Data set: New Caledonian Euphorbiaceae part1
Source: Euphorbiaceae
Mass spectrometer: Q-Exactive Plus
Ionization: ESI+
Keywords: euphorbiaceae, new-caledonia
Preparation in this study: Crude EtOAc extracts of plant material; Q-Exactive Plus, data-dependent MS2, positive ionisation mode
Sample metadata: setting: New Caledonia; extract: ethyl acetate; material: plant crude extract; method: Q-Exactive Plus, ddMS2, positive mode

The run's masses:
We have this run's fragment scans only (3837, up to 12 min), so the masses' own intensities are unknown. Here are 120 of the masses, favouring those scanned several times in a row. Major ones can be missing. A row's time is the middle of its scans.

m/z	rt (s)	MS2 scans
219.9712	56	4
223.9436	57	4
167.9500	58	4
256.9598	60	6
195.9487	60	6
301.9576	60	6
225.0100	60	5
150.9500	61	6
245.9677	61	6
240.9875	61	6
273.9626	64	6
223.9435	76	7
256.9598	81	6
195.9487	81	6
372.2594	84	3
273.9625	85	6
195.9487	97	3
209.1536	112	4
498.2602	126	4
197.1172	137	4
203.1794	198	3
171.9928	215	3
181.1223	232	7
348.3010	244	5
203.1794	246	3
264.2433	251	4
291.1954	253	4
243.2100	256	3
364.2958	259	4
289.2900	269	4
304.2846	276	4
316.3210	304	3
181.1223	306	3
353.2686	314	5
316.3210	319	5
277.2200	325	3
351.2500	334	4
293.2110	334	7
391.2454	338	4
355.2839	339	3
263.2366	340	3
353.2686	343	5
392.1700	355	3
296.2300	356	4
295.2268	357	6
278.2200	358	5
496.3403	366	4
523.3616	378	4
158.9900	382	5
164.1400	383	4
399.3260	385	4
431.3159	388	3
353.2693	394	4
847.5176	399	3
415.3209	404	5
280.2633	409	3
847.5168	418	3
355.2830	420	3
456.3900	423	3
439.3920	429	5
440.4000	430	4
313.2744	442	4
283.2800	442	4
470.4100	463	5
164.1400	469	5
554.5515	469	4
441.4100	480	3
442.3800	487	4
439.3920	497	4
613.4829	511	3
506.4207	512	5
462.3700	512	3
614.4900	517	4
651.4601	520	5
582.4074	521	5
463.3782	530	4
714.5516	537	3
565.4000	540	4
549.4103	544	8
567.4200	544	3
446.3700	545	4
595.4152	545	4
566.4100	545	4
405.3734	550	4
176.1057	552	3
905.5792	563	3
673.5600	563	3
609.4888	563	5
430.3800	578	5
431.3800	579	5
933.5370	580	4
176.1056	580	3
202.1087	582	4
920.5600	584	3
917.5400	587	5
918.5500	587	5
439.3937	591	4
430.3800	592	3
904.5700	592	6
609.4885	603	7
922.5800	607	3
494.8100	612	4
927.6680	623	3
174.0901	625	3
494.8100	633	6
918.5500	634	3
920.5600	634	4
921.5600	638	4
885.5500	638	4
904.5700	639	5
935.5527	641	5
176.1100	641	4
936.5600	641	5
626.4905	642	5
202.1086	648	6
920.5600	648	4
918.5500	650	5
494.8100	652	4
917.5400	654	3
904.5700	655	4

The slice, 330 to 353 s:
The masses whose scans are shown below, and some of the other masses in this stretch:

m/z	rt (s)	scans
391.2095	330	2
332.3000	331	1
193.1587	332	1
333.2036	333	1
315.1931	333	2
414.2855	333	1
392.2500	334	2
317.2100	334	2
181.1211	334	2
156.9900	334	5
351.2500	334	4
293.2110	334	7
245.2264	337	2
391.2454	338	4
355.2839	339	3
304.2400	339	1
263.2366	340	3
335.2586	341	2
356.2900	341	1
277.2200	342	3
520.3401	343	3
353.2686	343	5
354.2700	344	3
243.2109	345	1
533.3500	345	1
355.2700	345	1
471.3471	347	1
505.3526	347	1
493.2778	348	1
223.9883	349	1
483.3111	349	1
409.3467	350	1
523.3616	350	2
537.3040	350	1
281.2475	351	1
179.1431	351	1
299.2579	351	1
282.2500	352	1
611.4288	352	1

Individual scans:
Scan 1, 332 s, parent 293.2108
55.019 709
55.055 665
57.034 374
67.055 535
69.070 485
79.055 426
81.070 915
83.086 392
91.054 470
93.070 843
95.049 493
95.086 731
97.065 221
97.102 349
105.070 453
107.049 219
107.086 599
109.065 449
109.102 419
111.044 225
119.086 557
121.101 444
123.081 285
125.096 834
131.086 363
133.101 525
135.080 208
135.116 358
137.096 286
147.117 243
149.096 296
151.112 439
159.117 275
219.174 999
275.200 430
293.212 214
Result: Fragment formulas: 219.174 C15H23O+, 125.096 C8H13O+, 93.070 C7H9+, 81.070 C6H9+. The ion is best explained as C18H29O3+.

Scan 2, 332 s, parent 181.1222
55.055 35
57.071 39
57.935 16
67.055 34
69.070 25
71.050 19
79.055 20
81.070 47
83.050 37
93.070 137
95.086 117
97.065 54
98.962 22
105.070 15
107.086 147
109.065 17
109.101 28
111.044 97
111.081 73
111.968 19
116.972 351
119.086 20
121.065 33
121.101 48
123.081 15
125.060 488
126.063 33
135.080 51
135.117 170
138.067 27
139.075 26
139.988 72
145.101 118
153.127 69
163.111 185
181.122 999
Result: By mass alone: 125.060 C7H9O2+, 111.044 C6H7O2+, 107.086 C8H11+, 95.086 C7H11+, 93.070 C7H9+.

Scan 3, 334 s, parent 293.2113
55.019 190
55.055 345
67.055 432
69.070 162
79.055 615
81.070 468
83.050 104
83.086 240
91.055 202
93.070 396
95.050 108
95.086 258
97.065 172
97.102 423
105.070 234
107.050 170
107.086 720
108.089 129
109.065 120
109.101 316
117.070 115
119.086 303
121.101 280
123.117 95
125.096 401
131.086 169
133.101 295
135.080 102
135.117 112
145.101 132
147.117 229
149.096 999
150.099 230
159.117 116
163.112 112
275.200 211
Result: Assigned ions: 149.096 C10H13O+, 107.086 C8H11+. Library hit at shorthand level: FA 18:3;O2 | C18H30O4 | [M+H-H2O]+. Belongs to fatty acid.

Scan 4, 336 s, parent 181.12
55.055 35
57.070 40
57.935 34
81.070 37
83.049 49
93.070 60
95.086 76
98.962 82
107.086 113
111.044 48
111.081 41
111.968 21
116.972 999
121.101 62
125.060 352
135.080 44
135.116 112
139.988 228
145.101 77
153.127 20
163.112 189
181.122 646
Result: By mass alone: 107.086 C8H11+.

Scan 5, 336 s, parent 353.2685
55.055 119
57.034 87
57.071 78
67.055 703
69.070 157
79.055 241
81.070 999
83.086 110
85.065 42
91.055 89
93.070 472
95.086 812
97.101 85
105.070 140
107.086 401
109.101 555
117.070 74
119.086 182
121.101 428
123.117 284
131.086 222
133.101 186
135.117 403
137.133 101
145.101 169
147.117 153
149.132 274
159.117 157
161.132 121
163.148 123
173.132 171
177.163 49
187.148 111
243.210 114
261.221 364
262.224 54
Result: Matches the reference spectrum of MG 18:3: C21H36O4, ion [M+H]+. Double-bond position and branching are not determined. Belongs to monoacylglycerol.

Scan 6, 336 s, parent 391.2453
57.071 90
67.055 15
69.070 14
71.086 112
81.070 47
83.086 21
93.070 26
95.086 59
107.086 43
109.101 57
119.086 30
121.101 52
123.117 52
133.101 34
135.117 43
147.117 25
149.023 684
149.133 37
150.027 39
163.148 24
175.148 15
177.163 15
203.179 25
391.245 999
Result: By mass alone: 109.101 C8H13+, 95.086 C7H11+, 81.070 C6H9+, 71.086 C5H11+, 57.071 C4H9+.

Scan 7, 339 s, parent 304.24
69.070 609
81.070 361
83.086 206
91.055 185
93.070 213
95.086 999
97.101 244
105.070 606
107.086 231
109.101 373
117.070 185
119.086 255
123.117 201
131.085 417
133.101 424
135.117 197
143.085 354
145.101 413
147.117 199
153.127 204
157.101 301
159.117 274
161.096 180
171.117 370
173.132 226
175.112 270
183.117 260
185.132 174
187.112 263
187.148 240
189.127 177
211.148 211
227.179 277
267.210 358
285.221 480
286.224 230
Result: By mass alone: 145.101 C11H13+, 131.085 C10H11+, 105.070 C8H9+, 95.086 C7H11+, 69.070 C5H9+.

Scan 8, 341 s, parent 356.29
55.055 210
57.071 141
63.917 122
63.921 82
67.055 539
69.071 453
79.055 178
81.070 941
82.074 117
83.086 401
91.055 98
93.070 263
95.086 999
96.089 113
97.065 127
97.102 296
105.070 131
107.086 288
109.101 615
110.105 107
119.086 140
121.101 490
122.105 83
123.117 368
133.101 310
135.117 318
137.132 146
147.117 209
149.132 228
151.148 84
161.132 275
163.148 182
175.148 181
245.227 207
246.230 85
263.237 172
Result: By mass alone: 109.101 C8H13+, 95.086 C7H11+, 81.070 C6H9+, 69.071 C5H9+, 67.055 C5H7+.

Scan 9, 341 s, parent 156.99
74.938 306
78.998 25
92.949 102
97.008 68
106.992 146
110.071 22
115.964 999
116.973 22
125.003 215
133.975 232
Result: Likely inorganic or metal-containing ion. This scan alone may not settle the call.

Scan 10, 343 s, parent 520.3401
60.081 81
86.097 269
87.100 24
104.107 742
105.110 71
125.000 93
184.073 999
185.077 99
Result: Fragments are those of a lysophosphatidylcholine. Mass fits LPC 18:2, C26H50NO7P, as [M+H]+. The chain is known only by its carbons and double bonds.

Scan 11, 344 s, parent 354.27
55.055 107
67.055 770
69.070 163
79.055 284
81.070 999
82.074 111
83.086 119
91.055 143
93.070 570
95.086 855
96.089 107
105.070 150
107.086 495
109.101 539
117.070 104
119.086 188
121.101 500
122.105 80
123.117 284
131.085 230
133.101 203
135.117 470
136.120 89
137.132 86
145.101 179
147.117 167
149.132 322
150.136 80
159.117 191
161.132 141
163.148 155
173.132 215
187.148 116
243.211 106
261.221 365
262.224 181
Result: By mass alone: 109.101 C8H13+, 95.086 C7H11+, 93.070 C7H9+, 81.070 C6H9+, 67.055 C5H7+.

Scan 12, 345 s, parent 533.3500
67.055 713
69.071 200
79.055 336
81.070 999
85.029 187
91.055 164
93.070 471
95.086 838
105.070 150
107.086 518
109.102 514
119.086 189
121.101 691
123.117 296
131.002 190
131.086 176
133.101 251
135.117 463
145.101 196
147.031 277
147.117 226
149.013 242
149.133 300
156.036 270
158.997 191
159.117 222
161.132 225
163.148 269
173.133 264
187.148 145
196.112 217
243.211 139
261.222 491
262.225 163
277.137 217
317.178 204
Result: By mass alone: 109.102 C8H13+, 107.086 C8H11+, 95.086 C7H11+, 81.070 C6H9+, 67.055 C5H7+.

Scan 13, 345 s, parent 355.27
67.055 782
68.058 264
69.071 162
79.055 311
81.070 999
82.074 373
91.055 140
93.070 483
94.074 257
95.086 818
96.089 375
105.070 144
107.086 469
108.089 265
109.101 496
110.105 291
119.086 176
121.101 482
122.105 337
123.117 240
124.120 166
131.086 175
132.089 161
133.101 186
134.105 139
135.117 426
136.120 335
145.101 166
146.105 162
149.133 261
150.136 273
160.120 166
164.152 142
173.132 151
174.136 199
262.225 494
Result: By mass alone: 109.101 C8H13+, 95.086 C7H11+, 93.070 C7H9+, 81.070 C6H9+, 67.055 C5H7+.

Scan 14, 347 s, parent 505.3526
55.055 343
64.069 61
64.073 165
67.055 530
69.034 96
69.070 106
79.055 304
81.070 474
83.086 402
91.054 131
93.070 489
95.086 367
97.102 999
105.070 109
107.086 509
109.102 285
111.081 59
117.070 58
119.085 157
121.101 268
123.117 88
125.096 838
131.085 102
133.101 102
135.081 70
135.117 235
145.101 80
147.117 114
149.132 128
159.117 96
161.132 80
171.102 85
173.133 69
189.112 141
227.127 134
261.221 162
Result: By mass alone: 125.096 C8H13O+, 107.086 C8H11+, 97.102 C7H13+, 93.070 C7H9+, 67.055 C5H7+.

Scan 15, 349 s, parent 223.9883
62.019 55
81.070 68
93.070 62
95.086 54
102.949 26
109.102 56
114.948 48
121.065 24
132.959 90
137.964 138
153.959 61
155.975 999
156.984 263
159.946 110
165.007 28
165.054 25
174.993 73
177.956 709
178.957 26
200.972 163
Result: Likely inorganic or metal-containing ion.

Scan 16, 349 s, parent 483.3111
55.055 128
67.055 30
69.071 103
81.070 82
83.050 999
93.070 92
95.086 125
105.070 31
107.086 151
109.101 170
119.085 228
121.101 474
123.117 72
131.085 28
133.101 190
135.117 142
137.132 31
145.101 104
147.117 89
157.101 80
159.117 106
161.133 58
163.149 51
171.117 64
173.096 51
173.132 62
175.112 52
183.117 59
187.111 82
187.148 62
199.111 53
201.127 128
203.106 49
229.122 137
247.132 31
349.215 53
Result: By mass alone: 119.085 C9H11+, 109.101 C8H13+, 107.086 C8H11+, 83.050 C5H7O+, 55.055 C4H7+.

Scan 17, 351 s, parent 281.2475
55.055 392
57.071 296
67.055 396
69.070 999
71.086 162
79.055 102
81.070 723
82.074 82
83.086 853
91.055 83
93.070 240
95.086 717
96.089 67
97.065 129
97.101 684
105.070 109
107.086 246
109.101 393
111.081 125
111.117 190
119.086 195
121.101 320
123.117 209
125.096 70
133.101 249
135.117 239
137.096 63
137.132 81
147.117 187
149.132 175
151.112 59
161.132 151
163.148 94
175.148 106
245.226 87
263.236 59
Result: FA 18:2, C18H32O2, [M+H]+ (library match). The chain is known only by its carbons and double bonds. Belongs to fatty acid.

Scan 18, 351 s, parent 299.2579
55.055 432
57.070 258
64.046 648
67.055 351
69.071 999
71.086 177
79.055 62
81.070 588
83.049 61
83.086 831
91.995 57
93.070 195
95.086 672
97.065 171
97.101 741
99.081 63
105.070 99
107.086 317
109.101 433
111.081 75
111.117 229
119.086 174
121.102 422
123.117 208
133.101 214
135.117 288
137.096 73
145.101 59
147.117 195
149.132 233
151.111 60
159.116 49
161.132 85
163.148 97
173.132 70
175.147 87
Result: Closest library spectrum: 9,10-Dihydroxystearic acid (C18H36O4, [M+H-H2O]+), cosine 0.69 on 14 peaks; too weak to name it. By mass alone: 97.101 C7H13+, 95.086 C7H11+, 83.086 C6H11+, 81.070 C6H9+, 69.071 C5H9+.

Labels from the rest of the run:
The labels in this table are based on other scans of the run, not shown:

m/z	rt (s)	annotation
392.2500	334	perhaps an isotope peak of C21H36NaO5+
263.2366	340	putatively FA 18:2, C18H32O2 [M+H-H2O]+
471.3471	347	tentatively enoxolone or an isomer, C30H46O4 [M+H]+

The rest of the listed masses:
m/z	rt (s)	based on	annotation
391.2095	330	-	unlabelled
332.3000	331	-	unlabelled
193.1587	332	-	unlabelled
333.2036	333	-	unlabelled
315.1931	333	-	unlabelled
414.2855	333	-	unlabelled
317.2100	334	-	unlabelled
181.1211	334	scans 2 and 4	unlabelled
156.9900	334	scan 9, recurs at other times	probably an inorganic or metal-containing ion (perhaps background, or a peak's tail)
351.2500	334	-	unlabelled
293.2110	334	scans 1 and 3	putatively FA 18:3;O2, C18H30O4 [M+H-H2O]+
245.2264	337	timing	probably [M+H-2H2O]+ of the molecule that gives 263.2366 (putatively FA 18:2)
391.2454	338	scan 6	unlabelled
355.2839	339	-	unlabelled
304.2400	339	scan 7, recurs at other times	unlabelled (perhaps background, or a peak's tail)
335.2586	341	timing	probably [M+H-H2O]+ of the molecule that gives 353.2686 (putatively MG 18:3)
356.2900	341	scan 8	unlabelled
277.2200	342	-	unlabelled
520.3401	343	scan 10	LPC 18:2, C26H50NO7P [M+H]+
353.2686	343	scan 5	putatively MG 18:3, C21H36O4 [M+H]+
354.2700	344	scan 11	unlabelled
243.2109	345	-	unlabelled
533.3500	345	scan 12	unlabelled
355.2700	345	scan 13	unlabelled
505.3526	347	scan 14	unlabelled
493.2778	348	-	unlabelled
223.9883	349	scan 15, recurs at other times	probably an inorganic or metal-containing ion (perhaps background, or a peak's tail)
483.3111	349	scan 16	unlabelled
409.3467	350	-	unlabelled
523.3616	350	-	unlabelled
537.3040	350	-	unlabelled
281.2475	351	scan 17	putatively FA 18:2, C18H32O2 [M+H]+
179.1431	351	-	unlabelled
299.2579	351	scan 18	unlabelled
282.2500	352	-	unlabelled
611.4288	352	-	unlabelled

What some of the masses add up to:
- At 340 s, 2 masses probably come from one molecule, putatively FA 18:2 (C18H32O2): 263.2366 [M+H-H2O]+ and 245.2264 [M+H-2H2O]+.
- At 343 s, 2 masses probably come from one molecule, putatively MG 18:3 (C21H36O4): 353.2686 [M+H]+ and 335.2586 [M+H-H2O]+.